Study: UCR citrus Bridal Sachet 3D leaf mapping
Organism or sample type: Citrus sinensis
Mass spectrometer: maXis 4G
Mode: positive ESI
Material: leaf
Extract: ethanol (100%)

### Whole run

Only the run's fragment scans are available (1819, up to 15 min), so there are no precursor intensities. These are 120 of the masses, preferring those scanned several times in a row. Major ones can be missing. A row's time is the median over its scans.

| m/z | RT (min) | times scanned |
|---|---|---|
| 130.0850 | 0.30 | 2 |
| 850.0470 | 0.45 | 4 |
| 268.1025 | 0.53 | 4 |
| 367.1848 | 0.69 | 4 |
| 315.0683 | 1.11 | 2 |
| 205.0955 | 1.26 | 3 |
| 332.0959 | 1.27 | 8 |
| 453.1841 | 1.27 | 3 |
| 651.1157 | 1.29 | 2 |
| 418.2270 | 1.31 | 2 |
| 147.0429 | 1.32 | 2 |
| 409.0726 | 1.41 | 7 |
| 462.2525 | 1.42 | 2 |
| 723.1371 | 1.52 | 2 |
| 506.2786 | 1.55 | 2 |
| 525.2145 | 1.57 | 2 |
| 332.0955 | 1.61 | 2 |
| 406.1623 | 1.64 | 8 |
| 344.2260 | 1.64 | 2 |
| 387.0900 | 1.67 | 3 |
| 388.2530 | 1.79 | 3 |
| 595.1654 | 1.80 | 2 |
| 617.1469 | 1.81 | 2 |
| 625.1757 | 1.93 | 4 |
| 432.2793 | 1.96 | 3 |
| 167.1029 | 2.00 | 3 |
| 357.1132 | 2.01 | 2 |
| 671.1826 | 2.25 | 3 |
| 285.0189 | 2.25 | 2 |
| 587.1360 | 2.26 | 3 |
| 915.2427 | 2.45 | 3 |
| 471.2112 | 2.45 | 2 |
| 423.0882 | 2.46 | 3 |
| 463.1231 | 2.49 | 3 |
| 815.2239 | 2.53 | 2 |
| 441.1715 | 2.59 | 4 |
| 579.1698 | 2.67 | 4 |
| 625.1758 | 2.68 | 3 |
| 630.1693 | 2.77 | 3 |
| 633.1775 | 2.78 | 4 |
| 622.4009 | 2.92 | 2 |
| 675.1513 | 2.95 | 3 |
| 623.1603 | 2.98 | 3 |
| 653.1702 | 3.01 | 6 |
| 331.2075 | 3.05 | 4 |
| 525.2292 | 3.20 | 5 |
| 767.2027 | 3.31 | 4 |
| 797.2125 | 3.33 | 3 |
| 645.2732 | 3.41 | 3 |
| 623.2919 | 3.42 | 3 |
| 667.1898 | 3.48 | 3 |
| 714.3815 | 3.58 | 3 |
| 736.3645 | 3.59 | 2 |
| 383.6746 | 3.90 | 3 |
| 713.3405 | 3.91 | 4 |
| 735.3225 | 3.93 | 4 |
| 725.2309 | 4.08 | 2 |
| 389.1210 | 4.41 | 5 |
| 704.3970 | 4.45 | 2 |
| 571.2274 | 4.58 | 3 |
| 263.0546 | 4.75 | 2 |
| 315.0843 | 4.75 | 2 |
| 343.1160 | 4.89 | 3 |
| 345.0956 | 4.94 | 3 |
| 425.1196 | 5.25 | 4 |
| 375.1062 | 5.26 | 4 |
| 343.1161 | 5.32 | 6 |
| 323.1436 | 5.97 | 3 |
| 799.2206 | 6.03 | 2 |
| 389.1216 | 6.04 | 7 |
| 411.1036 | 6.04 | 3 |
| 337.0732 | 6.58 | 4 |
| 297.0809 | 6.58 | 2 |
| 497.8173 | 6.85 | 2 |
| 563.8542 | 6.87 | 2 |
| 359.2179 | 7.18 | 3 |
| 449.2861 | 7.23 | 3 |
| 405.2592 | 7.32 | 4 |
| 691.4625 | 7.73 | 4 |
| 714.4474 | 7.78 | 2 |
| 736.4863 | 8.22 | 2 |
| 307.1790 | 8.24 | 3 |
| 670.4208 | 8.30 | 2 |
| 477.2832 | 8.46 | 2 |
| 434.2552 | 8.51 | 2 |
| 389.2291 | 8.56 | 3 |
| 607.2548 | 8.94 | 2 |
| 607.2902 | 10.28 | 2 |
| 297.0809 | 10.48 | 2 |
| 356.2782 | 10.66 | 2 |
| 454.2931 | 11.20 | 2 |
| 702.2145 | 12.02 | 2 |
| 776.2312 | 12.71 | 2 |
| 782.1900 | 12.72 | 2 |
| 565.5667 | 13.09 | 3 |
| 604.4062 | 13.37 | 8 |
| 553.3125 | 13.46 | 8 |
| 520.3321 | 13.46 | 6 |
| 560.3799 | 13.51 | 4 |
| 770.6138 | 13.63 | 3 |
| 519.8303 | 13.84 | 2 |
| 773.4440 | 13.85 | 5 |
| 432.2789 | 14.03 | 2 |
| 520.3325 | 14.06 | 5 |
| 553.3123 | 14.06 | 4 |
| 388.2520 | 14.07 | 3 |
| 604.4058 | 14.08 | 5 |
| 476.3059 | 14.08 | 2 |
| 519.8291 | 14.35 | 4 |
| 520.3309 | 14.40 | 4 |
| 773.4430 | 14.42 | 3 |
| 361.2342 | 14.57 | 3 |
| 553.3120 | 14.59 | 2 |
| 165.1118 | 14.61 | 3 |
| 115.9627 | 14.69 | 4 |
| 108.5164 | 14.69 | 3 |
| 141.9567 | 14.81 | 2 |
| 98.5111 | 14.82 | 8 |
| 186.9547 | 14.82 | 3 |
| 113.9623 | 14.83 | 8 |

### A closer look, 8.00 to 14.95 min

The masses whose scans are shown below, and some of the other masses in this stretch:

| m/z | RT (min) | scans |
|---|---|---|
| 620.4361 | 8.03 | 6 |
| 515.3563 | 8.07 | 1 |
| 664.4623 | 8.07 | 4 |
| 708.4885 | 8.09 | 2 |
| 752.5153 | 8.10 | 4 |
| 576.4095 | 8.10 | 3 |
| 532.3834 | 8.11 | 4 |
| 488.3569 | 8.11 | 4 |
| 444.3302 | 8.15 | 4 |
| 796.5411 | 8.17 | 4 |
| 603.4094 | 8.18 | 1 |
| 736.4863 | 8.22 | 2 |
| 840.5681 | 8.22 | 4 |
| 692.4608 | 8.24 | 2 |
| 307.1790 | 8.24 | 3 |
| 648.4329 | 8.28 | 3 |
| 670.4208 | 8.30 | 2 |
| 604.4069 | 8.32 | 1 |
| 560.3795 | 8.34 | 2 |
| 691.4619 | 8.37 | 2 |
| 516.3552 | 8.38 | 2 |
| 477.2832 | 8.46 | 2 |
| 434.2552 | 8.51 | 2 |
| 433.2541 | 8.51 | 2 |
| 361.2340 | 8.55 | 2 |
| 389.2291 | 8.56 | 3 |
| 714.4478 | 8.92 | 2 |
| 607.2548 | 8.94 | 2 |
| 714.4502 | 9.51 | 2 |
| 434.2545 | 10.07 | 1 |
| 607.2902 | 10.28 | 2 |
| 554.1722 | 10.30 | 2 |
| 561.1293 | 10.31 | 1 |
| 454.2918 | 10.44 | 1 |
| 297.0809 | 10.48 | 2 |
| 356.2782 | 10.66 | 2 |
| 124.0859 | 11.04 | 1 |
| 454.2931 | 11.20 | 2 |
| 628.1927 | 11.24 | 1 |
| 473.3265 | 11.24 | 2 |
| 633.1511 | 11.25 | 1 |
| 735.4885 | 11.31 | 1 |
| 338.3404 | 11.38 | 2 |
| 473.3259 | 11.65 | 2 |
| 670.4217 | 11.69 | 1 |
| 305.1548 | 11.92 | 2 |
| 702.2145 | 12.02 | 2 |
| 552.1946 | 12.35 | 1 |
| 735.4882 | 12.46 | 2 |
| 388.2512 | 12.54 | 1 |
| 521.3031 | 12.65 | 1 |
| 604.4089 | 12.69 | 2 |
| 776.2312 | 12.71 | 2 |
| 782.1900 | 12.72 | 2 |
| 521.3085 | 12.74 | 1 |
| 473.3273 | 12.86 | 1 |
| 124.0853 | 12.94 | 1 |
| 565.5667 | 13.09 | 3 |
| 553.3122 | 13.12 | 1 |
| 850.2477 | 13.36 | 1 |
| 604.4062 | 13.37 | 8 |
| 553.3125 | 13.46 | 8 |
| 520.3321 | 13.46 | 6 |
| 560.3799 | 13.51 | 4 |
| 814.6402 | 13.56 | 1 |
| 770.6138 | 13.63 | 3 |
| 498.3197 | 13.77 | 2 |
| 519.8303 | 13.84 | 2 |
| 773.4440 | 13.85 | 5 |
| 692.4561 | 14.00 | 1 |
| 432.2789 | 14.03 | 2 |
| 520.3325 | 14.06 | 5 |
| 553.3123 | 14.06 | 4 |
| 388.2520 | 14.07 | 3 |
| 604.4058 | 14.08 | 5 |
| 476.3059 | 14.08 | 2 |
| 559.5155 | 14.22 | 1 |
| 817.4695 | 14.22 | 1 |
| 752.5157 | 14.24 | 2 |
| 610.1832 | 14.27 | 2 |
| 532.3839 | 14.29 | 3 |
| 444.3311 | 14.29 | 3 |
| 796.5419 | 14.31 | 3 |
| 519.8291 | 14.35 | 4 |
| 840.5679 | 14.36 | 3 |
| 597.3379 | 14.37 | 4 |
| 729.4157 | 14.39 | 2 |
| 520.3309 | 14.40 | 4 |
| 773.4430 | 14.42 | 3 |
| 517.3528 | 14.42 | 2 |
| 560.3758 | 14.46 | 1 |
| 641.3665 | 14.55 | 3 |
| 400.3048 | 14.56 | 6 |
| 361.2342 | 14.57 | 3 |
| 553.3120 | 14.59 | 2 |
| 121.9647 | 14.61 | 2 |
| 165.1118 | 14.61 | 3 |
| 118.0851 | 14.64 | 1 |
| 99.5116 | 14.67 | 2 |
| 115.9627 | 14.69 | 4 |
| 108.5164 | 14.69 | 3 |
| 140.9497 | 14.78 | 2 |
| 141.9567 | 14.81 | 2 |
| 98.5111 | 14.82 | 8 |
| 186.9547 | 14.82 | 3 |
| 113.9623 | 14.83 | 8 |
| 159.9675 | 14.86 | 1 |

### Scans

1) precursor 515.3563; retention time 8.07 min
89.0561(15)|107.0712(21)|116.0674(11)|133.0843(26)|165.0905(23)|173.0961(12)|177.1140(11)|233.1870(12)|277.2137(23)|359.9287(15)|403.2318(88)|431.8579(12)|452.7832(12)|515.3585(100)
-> Tentative composition C28H51O8+. A better scan would help confirm this. (p = 0.79).
Annotated peaks:
  515.3585 C28H51O8+ precursor
  403.2318 C20H35O8+
  277.2137 C18H29O2+
  233.1870 C16H25O+
  173.0961 C12H13O+
  165.0905 C10H13O2+
  107.0712 C4H11O3+
Chance of each structure for C28H50O8 [M+H]+:
  CC(C)(C)CC(C)(C)c1ccc(OCCOCCOCCOCCOCCOCCOCCO)cc1, p=0.21
  CCCCCCCCc1ccc(OCCOCCOCCOCCOCCOCCOCCO)cc1, p=0.11
  CCCCCC(C)(C)c1ccc(OCCOCCOCCOCCOCCOCCOCCO)cc1, p=0.07
  CCCCCCCCc1ccc(C(O)COCCOCCOCCOCCOCCOCCO)cc1, p=0.03
  CCCCCCCCc1ccccc1OCCOCCOCCOCCOCCOCCOCCO, p=0.03
  none of these, p=0.55

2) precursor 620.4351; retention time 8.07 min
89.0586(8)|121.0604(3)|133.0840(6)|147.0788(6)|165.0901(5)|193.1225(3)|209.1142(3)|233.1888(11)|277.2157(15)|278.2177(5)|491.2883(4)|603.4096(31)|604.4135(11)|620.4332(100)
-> Tentatively Igepal CA, CC(C)(C)CC(C)(C)c1ccc(OCCOCCOCCOCCOCCOCCOCCOCCOCCO)cc1 (C32H58O10, [M+NH4]+). (p = 0.57).
Annotated peaks:
  620.4332 C32H62NO10+ precursor
  603.4096 C32H59O10+ (loss of NH3)
  277.2157 C18H29O2+
  233.1888 C16H25O+
  193.1225 C12H17O2+
  165.0901 C10H13O2+
  147.0788 C10H11O+
  133.0840 C6H13O3+
  89.0586 C4H9O2+
Chance of each structure for C32H58O10 [M+NH4]+:
  Igepal CA, CC(C)(C)CC(C)(C)c1ccc(OCCOCCOCCOCCOCCOCCOCCOCCOCCO)cc1, p=0.57
  CCCCCCCCc1ccc(OCCOCCOCCOCCOCCOCCOCCOCCOCCO)cc1, p=0.13
  none of these, p=0.30

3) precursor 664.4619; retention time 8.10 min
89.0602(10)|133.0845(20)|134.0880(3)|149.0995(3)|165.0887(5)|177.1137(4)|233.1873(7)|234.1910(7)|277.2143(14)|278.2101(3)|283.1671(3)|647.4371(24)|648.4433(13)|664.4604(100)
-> Tentatively Oxtoxynol-10, CC(C)(C)CC(C)(C)c1ccc(OCCOCCOCCOCCOCCOCCOCCOCCOCCOCCO)cc1 (C34H62O11, [M+NH4]+). (p = 0.57). Likely class: Benzene and substituted derivatives.
Annotated peaks:
  664.4604 C34H66NO11+ precursor
  647.4371 C34H63O11+ (loss of NH3)
  283.1671 C19H23O2+
  278.2101 C17H28NO2+
  277.2143 C18H29O2+
  233.1873 C16H25O+
  133.0845 C6H13O3+
  89.0602 C4H9O2+
Chance of each structure for C34H62O11 [M+NH4]+:
  Oxtoxynol-10, CC(C)(C)CC(C)(C)c1ccc(OCCOCCOCCOCCOCCOCCOCCOCCOCCOCCO)cc1, p=0.57
  CCCCCCCCc1ccc(OCCOCCOCCOCCOCCOCCOCCOCCOCCOCCO)cc1, p=0.10
  CCCCCC(C)(C)c1ccc(OCCOCCOCCOCCOCCOCCOCCOCCOCCOCCO)cc1, p=0.04
  none of these, p=0.29

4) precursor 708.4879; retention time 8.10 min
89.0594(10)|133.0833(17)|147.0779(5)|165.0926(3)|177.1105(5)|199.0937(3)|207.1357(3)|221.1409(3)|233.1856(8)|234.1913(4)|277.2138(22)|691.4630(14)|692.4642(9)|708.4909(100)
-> Tentative composition C36H70NO12+. (p = 0.59).
Annotated peaks:
  708.4909 C36H70NO12+ precursor
  691.4630 C36H67O12+ (loss of NH3)
  277.2138 C18H29O2+
  207.1357 C13H19O2+
  177.1105 C8H17O4+
  89.0594 C4H9O2+
Chance of each structure for C36H66O12 [M+NH4]+:
  CCCCCCCCc1ccc(OCCOCCOCCOCCOCCOCCOCCOCCOCCOCCOCCO)cc1, p=0.07
  Octoxynol-11, CC(C)(C)CC(C)(C)c1ccc(OCCOCCOCCOCCOCCOCCOCCOCCOCCOCCOCCO)cc1, p=0.07
  none of these, p=0.86

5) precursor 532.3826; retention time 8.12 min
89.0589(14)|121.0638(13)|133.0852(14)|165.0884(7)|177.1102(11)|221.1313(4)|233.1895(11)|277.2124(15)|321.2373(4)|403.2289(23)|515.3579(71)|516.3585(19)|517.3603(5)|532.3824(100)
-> [M+NH4]+ of C28H50O8, probably CC(C)(C)CC(C)(C)c1ccc(OCCOCCOCCOCCOCCOCCOCCO)cc1. (p = 0.75).
Annotated peaks:
  532.3824 C28H54NO8+ precursor
  515.3579 C28H51O8+ (loss of NH3)
  403.2289 C20H35O8+
  233.1895 C16H25O+
  221.1313 C17H17+
  121.0638 C8H9O+
Chance of each structure for C28H50O8 [M+NH4]+:
  CC(C)(C)CC(C)(C)c1ccc(OCCOCCOCCOCCOCCOCCOCCO)cc1, p=0.75
  CCCCCC(C)(C)c1ccc(OCCOCCOCCOCCOCCOCCOCCO)cc1, p=0.04
  none of these, p=0.21

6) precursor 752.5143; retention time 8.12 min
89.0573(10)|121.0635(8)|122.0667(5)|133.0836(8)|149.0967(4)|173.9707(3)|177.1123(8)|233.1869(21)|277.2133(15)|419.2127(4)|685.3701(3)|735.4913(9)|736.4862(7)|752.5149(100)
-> Tentative composition C38H74NO13+. (p = 0.89).
Annotated peaks:
  752.5149 C38H74NO13+ precursor
  736.4862 C37H70NO13+ (loss of CH4)
  735.4913 C38H71O13+ (loss of NH3)
  419.2127 C16H35O12+
  277.2133 C18H29O2+
  233.1869 C16H25O+
  177.1123 C8H17O4+
  149.0967 C10H13O+
  121.0635 C8H9O+

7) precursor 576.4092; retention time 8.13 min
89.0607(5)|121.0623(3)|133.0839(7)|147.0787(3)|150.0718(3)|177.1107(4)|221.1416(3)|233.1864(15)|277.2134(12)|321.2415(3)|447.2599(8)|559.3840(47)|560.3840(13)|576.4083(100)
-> [M+NH4]+ of C30H54O9, probably Anapoe-X-114, CC(C)(C)CC(C)(C)c1ccc(OCCOCCOCCOCCOCCOCCOCCOCCO)cc1. (p = 0.73). Likely class: Benzene and substituted derivatives.
Annotated peaks:
  576.4083 C30H58NO9+ precursor
  559.3840 C30H55O9+ (loss of NH3)
  447.2599 C22H39O9+
  277.2134 C18H29O2+
  177.1107 C8H17O4+
  147.0787 C10H11O+
  133.0839 C6H13O3+
  89.0607 C4H9O2+
Chance of each structure for C30H54O9 [M+NH4]+:
  Anapoe-X-114, CC(C)(C)CC(C)(C)c1ccc(OCCOCCOCCOCCOCCOCCOCCOCCO)cc1, p=0.73
  CCCCCCCCc1ccc(OCCOCCOCCOCCOCCOCCOCCOCCO)cc1, p=0.04
  none of these, p=0.23

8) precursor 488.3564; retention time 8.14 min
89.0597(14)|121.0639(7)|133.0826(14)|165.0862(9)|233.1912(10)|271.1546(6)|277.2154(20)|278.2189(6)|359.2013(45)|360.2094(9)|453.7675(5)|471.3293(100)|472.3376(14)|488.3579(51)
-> [M+NH4]+ of C26H46O7, probably CC(C)(C)CC(C)(C)c1ccc(OCCOCCOCCOCCOCCOCCO)cc1. (p = 0.75).
Annotated peaks:
  488.3579 C26H50NO7+ precursor
  471.3293 C26H47O7+ (loss of NH3)
  271.1546 C14H23O5+
  233.1912 C16H25O+
  121.0639 C8H9O+
Chance of each structure for C26H46O7 [M+NH4]+:
  CC(C)(C)CC(C)(C)c1ccc(OCCOCCOCCOCCOCCOCCO)cc1, p=0.75
  none of these, p=0.25

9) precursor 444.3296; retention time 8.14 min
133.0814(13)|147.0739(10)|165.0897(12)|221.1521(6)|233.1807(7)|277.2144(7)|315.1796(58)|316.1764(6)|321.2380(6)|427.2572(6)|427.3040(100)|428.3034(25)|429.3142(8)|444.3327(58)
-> [M+NH4]+ of C24H42O6, probably CC(C)(C)CC(C)(C)c1ccc(OCCOCCOCCOCCOCCO)cc1. A better scan would help confirm this. (p = 0.73).
Annotated peaks:
  444.3327 C24H46NO6+ precursor
  427.3040 C24H43O6+ (loss of NH3)
  316.1764 C15H26NO6+
  315.1796 C16H27O6+
  221.1521 C14H21O2+
  165.0897 C10H13O2+
Chance of each structure for C24H42O6 [M+NH4]+:
  CC(C)(C)CC(C)(C)c1ccc(OCCOCCOCCOCCOCCO)cc1, p=0.73
  none of these, p=0.27

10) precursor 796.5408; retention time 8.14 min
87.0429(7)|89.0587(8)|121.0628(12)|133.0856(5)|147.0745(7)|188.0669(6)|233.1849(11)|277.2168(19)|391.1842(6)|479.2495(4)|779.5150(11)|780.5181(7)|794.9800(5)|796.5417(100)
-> Tentative composition C40H78NO14+. (p = 0.51).
Annotated peaks:
  796.5417 C40H78NO14+ precursor
  779.5150 C40H75O14+ (loss of NH3)
  479.2495 C22H39O11+
  277.2168 C18H29O2+
  133.0856 C6H13O3+
  89.0587 C4H9O2+
  87.0429 C4H7O2+
Chance of each structure for C40H74O14 [M+NH4]+:
  Triton X-100.13, CC(C)(C)CC(C)(C)c1ccc(OCCOCCOCCOCCOCCOCCOCCOCCOCCOCCOCCOCCOCCO)cc1, p=0.14
  CCCCCCCCc1ccc(OCCOCCOCCOCCOCCOCCOCCOCCOCCOCCOCCOCCOCCO)cc1, p=0.07
  none of these, p=0.79

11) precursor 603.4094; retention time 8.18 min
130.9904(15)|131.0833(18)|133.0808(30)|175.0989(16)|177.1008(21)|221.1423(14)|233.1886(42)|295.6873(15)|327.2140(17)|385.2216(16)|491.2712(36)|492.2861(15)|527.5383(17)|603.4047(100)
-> Tentative composition C32H59O10+. A better scan would help confirm this. Much of the strong signal is not assigned to this ion.

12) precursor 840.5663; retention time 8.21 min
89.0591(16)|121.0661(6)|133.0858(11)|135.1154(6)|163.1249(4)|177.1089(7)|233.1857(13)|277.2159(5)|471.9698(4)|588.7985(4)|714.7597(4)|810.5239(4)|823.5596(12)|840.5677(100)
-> Tentative composition C42H82NO15+. This spectrum alone may not be enough to confirm it.

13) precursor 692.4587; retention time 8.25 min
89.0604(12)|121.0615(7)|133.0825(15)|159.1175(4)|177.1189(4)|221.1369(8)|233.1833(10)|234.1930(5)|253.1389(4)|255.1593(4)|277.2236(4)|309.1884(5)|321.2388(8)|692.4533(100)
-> Tentative composition C36H67O12+. What was isolated is the M+1 isotope of that ion.

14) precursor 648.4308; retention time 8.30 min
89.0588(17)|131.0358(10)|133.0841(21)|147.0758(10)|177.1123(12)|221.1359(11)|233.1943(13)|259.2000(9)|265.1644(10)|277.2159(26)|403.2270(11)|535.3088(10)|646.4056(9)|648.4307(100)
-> Tentative composition C33H62NO11+. (p = 0.56).
Annotated peaks:
  648.4307 C33H62NO11+ precursor
  535.3088 C26H47O11+
  277.2159 C18H29O2+
  265.1644 C12H25O6+
  221.1359 C10H21O5+
  177.1123 C8H17O4+
  133.0841 C6H13O3+
  89.0588 C4H9O2+
Chance of each structure for C33H61NO11 [M+H]+:
  CCCCCCCCCCCCCCCCOCCOCCOCCOCCOCCOCCOC(=O)ON1C(=O)CCC1=O, p=0.08
  CCCCCCCOCCOCCOCCOCCOCCOCCOCCOCCOCCOCCOc1ccc(N)cc1, p=0.04
  none of these, p=0.88

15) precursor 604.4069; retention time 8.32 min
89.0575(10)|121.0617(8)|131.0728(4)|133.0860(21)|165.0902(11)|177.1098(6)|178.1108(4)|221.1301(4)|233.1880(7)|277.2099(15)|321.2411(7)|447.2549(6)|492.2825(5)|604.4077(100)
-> Tentative composition C28H62NO10S+. This spectrum alone may not be enough to confirm it.

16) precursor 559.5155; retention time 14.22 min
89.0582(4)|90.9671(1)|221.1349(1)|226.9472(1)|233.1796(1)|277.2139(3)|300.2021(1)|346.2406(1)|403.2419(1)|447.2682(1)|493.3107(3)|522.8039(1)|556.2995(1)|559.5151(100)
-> Tentative composition C34H68N2NaO2+. This ion alone may not settle the call.

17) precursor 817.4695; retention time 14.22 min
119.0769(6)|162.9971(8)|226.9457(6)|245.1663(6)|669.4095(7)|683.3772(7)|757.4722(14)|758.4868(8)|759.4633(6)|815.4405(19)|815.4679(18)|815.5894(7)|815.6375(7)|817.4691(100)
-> Composition C40H74KO14+; not identified further. This ion alone may not settle the call.

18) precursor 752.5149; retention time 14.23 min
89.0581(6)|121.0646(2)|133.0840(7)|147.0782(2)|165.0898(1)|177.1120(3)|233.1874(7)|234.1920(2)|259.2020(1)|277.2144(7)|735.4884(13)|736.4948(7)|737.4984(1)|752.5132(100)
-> Tentatively CC(C)(C)CC(C)(C)c1ccc(OCCOCCOCCOCCOCCOCCOCCOCCOCCOCCOCCOCCO)cc1 or a related isomer (C38H70O13, [M+NH4]+). (p = 0.52).
Annotated peaks:
  752.5132 C38H74NO13+ precursor
  735.4884 C38H71O13+ (loss of NH3)
  277.2144 C18H29O2+
  233.1874 C16H25O+
  177.1120 C8H17O4+
  165.0898 C10H13O2+
  133.0840 C6H13O3+
  121.0646 C8H9O+
  89.0581 C4H9O2+
Chance of each structure for C38H70O13 [M+NH4]+:
  CC(C)(C)CC(C)(C)c1ccc(OCCOCCOCCOCCOCCOCCOCCOCCOCCOCCOCCOCCO)cc1, p=0.47
  CCCCCCCCc1ccc(OCCOCCOCCOCCOCCOCCOCCOCCOCCOCCOCCOCCO)cc1, p=0.12
  none of these, p=0.41

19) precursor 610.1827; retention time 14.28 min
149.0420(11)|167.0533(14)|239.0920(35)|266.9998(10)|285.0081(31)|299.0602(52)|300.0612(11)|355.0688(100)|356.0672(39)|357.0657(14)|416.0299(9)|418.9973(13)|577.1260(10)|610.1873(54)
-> Likely siloxane background ion. (p = 0.95)

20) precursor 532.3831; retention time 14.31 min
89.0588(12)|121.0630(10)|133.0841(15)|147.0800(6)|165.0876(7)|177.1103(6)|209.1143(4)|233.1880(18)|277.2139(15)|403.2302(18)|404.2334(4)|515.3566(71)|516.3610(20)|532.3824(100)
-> [M+NH4]+ of C28H50O8, probably CC(C)(C)CC(C)(C)c1ccc(OCCOCCOCCOCCOCCOCCOCCO)cc1. (p = 0.76).
Annotated peaks:
  532.3824 C28H54NO8+ precursor
  515.3566 C28H51O8+ (loss of NH3)
  403.2302 C20H35O8+
  277.2139 C18H29O2+
  233.1880 C16H25O+
  147.0800 C10H11O+
  121.0630 C8H9O+
Chance of each structure for C28H50O8 [M+NH4]+:
  CC(C)(C)CC(C)(C)c1ccc(OCCOCCOCCOCCOCCOCCOCCO)cc1, p=0.76
  CCCCCC(C)(C)c1ccc(OCCOCCOCCOCCOCCOCCOCCO)cc1, p=0.04
  none of these, p=0.20

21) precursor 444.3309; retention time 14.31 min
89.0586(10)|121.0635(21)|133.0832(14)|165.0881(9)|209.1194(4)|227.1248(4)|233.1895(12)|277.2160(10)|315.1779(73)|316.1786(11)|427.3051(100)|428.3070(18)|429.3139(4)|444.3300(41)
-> [M+NH4]+ of C24H42O6, probably CC(C)(C)CC(C)(C)c1ccc(OCCOCCOCCOCCOCCO)cc1. (p = 0.75).
Annotated peaks:
  444.3300 C24H46NO6+ precursor
  427.3051 C24H43O6+ (loss of NH3)
  315.1779 C16H27O6+
  233.1895 C16H25O+
  227.1248 C12H19O4+
  121.0635 C8H9O+
Chance of each structure for C24H42O6 [M+NH4]+:
  CC(C)(C)CC(C)(C)c1ccc(OCCOCCOCCOCCOCCO)cc1, p=0.75
  CCCCCC(C)(C)c1ccc(OCCOCCOCCOCCOCCO)cc1, p=0.05
  none of these, p=0.20

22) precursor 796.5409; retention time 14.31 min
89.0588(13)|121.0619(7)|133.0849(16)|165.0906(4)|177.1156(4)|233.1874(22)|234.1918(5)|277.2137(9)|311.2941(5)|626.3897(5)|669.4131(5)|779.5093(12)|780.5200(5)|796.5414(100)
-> Tentatively Triton X-100.13, CC(C)(C)CC(C)(C)c1ccc(OCCOCCOCCOCCOCCOCCOCCOCCOCCOCCOCCOCCOCCO)cc1 or a related isomer (C40H74O14, [M+NH4]+). (p = 0.51).
Annotated peaks:
  796.5414 C40H78NO14+ precursor
  779.5093 C40H75O14+ (loss of NH3)
  311.2941 C20H39O2+
  277.2137 C18H29O2+
  233.1874 C16H25O+
  165.0906 C10H13O2+
  133.0849 C6H13O3+
  89.0588 C4H9O2+
Chance of each structure for C40H74O14 [M+NH4]+:
  Triton X-100.13, CC(C)(C)CC(C)(C)c1ccc(OCCOCCOCCOCCOCCOCCOCCOCCOCCOCCOCCOCCOCCO)cc1, p=0.48
  CCCCCCCCc1ccc(OCCOCCOCCOCCOCCOCCOCCOCCOCCOCCOCCOCCOCCO)cc1, p=0.11
  none of these, p=0.41

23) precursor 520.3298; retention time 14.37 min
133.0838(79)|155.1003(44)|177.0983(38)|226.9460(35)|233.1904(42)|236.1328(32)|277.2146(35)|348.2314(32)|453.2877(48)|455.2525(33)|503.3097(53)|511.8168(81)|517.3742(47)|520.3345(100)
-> Tentative composition C22H50NO12+. A better scan would help confirm this. Much of the strong signal is not assigned to this ion.

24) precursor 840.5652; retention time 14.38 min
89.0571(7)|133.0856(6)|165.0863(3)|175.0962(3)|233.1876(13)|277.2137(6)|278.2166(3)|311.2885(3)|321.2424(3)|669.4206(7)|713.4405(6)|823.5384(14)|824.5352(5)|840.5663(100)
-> Composition C42H82NO15+; not identified further. A better scan would help confirm this. (p = 0.92).
Annotated peaks:
  840.5663 C42H82NO15+ precursor
  824.5352 C41H78NO15+ (loss of CH4)
  823.5384 C42H79O15+ (loss of NH3)
  321.2424 C20H33O3+
  277.2137 C18H29O2+
  233.1876 C16H25O+
  175.0962 C8H15O4+
  133.0856 C6H13O3+

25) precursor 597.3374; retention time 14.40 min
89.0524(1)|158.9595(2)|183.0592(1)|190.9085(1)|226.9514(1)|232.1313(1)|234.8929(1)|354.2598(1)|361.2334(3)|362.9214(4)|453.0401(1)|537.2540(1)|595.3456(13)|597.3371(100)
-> Composition C30H54KO9+; not identified further. This ion alone may not settle the call.

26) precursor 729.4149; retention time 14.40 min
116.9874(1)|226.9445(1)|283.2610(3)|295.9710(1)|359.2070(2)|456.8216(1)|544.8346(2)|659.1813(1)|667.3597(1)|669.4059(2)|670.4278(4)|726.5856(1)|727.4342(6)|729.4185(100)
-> Composition C36H66KO12+; not identified further. This ion alone may not settle the call.

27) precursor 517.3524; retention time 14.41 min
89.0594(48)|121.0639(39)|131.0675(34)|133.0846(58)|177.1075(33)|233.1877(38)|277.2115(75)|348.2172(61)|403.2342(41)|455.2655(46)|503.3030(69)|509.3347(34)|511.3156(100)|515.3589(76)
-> Tentative composition C28H51O8+. What was isolated is the M+2 isotope of that ion.

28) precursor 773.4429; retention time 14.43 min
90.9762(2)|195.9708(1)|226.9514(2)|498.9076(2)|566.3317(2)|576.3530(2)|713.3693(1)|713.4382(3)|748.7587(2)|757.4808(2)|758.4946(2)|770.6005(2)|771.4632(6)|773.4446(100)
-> Tentative composition C41H66NaO12+.

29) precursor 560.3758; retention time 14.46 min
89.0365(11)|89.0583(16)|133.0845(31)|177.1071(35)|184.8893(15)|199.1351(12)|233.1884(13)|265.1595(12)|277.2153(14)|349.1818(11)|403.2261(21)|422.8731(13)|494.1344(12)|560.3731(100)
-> Tentative composition C29H54NO9+. This spectrum alone may not be enough to confirm it.

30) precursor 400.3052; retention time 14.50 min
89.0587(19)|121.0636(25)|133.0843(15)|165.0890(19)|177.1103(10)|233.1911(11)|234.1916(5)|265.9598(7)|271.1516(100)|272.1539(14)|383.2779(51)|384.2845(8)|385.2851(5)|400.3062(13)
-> Tentatively Triton X-45(n=4), CC(C)(C)CC(C)(C)c1ccc(OCCOCCOCCOCCO)cc1 (C22H38O5, [M+NH4]+). (p = 0.66).
Annotated peaks:
  400.3062 C22H42NO5+ precursor
  383.2779 C22H39O5+ (loss of NH3)
  271.1516 C14H23O5+
  165.0890 C10H13O2+
  121.0636 C8H9O+
Chance of each structure for C22H38O5 [M+NH4]+:
  Triton X-45(n=4), CC(C)(C)CC(C)(C)c1ccc(OCCOCCOCCOCCO)cc1, p=0.66
  CCCCCC(C)(C)c1ccc(OCCOCCOCCOCCO)cc1, p=0.03
  none of these, p=0.31

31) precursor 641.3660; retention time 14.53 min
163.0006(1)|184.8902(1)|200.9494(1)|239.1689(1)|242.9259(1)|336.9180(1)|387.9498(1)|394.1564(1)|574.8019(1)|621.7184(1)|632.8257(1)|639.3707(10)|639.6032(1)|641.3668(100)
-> Composition C32H58KO10+; not identified further. This ion alone may not settle the call.

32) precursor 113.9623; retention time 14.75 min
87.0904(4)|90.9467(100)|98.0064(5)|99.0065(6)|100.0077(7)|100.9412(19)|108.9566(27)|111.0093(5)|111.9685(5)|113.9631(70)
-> Probably not a sample metabolite as such: iron adduct ion, FeC2H4NO+. A better scan would help confirm this. (p = 0.84)

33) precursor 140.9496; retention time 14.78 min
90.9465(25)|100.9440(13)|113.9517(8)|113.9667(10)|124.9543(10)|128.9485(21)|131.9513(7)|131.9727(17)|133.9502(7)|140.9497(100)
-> Likely inorganic or metal-containing ion. A better scan would help confirm this. (p = 0.70)

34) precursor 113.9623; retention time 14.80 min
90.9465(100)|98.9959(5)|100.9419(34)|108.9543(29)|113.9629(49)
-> Probably not a sample metabolite as such: iron adduct ion, FeC2H4NO+. A better scan would help confirm this. (p = 0.89)

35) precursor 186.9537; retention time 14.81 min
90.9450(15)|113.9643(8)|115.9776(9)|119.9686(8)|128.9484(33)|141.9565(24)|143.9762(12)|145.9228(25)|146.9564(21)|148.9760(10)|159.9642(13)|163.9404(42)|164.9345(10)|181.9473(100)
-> Likely inorganic or metal-containing ion. A better scan would help confirm this. (p = 0.76)

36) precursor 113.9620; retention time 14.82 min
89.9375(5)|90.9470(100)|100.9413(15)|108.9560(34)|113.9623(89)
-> Probably not a sample metabolite as such: iron adduct ion, FeC2H4NO+. A better scan would help confirm this. (p = 0.85)

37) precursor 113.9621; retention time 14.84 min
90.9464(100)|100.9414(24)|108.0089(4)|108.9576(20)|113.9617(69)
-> Probably not a sample metabolite as such: iron adduct ion, FeC2H4NO+. A better scan would help confirm this. (p = 0.80)

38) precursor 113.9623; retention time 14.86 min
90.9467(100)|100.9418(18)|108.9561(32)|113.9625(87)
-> Likely inorganic or metal-containing ion. A better scan would help confirm this. (p = 0.76)

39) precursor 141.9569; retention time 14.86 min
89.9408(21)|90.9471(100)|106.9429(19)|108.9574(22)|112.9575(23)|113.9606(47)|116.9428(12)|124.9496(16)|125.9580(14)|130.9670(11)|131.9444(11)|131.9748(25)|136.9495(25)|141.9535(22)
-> Likely inorganic or metal-containing ion. (p = 0.80)

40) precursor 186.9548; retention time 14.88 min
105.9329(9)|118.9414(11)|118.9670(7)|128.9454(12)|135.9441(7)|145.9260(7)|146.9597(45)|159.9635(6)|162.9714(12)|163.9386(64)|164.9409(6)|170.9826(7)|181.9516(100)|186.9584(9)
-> Likely inorganic or metal-containing ion. (p = 0.80)

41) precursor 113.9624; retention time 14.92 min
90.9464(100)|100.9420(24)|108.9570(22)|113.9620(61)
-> Likely inorganic or metal-containing ion. A better scan would help confirm this. (p = 0.74)

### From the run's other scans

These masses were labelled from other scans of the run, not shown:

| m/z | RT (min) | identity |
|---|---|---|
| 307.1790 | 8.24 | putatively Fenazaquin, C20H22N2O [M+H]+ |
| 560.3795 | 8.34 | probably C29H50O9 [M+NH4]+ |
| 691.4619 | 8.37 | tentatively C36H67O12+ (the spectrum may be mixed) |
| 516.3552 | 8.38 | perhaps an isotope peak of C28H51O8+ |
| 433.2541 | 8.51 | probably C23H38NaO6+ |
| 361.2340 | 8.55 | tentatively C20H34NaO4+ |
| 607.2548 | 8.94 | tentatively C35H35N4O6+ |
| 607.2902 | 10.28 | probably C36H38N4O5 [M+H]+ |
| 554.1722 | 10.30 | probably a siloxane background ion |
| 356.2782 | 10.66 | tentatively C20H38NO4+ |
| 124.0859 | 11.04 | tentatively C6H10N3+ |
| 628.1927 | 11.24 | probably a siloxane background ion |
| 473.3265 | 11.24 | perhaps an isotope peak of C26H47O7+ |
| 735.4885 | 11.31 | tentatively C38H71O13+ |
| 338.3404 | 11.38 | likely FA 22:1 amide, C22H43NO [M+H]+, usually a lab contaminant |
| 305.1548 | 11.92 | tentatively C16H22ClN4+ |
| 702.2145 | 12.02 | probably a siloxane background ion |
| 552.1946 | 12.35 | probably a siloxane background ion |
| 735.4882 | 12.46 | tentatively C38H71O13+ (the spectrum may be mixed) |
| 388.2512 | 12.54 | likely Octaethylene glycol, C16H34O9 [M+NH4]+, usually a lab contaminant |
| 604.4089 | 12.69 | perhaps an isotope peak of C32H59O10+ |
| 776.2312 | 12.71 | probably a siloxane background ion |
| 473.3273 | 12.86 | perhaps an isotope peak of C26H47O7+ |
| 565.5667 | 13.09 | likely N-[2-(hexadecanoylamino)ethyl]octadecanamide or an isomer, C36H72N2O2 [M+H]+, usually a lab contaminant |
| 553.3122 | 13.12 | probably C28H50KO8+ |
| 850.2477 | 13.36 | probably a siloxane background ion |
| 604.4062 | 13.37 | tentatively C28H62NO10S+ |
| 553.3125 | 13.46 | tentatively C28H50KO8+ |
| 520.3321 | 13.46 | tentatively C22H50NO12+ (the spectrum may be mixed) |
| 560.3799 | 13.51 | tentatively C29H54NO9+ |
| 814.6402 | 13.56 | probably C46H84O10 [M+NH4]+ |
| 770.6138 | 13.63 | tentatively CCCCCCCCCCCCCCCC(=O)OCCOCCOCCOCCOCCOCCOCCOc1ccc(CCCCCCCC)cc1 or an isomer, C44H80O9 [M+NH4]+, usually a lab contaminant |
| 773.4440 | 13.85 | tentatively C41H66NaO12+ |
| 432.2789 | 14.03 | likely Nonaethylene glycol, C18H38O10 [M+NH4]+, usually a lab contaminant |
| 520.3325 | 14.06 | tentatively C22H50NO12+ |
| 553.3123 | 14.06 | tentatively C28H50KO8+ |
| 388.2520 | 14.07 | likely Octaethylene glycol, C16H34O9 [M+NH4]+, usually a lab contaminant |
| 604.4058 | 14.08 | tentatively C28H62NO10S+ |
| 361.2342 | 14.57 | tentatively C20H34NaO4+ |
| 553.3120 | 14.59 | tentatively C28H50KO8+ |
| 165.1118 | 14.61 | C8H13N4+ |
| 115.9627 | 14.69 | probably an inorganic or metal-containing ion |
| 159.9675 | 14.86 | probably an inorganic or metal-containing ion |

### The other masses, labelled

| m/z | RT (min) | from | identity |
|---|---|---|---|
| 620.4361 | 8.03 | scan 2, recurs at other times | tentatively Igepal CA, C32H58O10 [M+NH4]+, usually a lab contaminant (perhaps background, or a peak's tail) |
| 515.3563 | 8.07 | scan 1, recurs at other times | tentatively C28H51O8+ (perhaps background, or a peak's tail) |
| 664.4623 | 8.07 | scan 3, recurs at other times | tentatively Oxtoxynol-10, C34H62O11 [M+NH4]+, usually a lab contaminant (perhaps background, or a peak's tail) |
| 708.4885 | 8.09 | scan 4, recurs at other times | tentatively C36H70NO12+ (perhaps background, or a peak's tail) |
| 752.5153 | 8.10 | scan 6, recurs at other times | tentatively C38H74NO13+ (perhaps background, or a peak's tail) |
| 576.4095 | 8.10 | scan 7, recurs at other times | likely Anapoe-X-114, C30H54O9 [M+NH4]+, usually a lab contaminant (perhaps background, or a peak's tail) |
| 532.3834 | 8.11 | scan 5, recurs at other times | likely CC(C)(C)CC(C)(C)c1ccc(OCCOCCOCCOCCOCCOCCOCCO)cc1, C28H50O8 [M+NH4]+, usually a lab contaminant (perhaps background, or a peak's tail) |
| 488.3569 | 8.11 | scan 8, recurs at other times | likely CC(C)(C)CC(C)(C)c1ccc(OCCOCCOCCOCCOCCOCCO)cc1, C26H46O7 [M+NH4]+, usually a lab contaminant (perhaps background, or a peak's tail) |
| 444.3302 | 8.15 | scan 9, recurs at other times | likely CC(C)(C)CC(C)(C)c1ccc(OCCOCCOCCOCCOCCO)cc1, C24H42O6 [M+NH4]+, usually a lab contaminant (perhaps background, or a peak's tail) |
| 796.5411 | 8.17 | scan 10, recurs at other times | tentatively C40H78NO14+ (perhaps background, or a peak's tail) |
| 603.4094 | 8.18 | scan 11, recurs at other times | tentatively C32H59O10+ (the spectrum may be mixed) (perhaps background, or a peak's tail) |
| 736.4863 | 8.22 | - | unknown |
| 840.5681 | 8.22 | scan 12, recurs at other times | tentatively C42H82NO15+ (perhaps background, or a peak's tail) |
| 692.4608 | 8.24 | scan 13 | perhaps an isotope peak of C36H67O12+ |
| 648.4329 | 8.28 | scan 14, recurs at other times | tentatively C33H62NO11+ (perhaps background, or a peak's tail) |
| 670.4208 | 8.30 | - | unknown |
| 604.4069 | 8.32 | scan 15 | tentatively C28H62NO10S+ |
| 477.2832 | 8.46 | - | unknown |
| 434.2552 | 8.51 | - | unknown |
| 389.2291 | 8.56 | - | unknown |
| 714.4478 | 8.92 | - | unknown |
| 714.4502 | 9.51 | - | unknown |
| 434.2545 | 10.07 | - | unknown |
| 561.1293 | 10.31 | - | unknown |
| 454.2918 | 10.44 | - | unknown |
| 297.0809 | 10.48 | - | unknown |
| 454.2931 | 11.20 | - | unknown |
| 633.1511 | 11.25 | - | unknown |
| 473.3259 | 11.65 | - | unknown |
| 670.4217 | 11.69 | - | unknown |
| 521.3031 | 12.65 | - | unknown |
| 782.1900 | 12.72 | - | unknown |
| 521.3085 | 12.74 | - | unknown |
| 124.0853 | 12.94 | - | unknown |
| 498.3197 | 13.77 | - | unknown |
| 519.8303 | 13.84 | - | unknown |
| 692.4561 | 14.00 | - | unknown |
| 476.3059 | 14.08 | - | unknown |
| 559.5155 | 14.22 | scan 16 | tentatively C34H68N2NaO2+ |
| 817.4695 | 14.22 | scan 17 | probably C40H74KO14+ |
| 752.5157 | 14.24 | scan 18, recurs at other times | tentatively CC(C)(C)CC(C)(C)c1ccc(OCCOCCOCCOCCOCCOCCOCCOCCOCCOCCOCCOCCO)cc1 or an isomer, C38H70O13 [M+NH4]+, usually a lab contaminant (perhaps background, or a peak's tail) |
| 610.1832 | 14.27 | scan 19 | probably a siloxane background ion |
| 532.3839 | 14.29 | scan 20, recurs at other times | likely CC(C)(C)CC(C)(C)c1ccc(OCCOCCOCCOCCOCCOCCOCCO)cc1, C28H50O8 [M+NH4]+, usually a lab contaminant (perhaps background, or a peak's tail) |
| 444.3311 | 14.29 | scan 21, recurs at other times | likely CC(C)(C)CC(C)(C)c1ccc(OCCOCCOCCOCCOCCO)cc1, C24H42O6 [M+NH4]+, usually a lab contaminant (perhaps background, or a peak's tail) |
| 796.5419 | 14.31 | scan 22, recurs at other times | tentatively Triton X-100.13 or an isomer, C40H74O14 [M+NH4]+, usually a lab contaminant (perhaps background, or a peak's tail) |
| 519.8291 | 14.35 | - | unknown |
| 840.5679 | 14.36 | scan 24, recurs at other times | probably C42H82NO15+ (perhaps background, or a peak's tail) |
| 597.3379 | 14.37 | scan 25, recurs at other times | probably C30H54KO9+ (perhaps background, or a peak's tail) |
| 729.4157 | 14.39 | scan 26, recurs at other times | probably C36H66KO12+ (perhaps background, or a peak's tail) |
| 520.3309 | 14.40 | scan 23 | tentatively C22H50NO12+ (the spectrum may be mixed) |
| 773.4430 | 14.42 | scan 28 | tentatively C41H66NaO12+ |
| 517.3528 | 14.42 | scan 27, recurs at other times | perhaps an isotope peak of C28H51O8+ (perhaps background, or a peak's tail) |
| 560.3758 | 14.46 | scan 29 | tentatively C29H54NO9+ |
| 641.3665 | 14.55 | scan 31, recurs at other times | probably C32H58KO10+ (perhaps background, or a peak's tail) |
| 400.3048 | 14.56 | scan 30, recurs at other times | tentatively Triton X-45(n=4), C22H38O5 [M+NH4]+, usually a lab contaminant (perhaps background, or a peak's tail) |
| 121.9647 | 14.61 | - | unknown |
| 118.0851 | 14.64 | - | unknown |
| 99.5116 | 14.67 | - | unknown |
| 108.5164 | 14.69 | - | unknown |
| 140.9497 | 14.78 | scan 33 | probably an inorganic or metal-containing ion |
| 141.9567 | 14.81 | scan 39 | probably an inorganic or metal-containing ion |
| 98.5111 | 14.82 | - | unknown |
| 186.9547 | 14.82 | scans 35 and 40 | probably an inorganic or metal-containing ion |
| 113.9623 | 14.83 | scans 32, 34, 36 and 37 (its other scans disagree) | probably an iron adduct ion |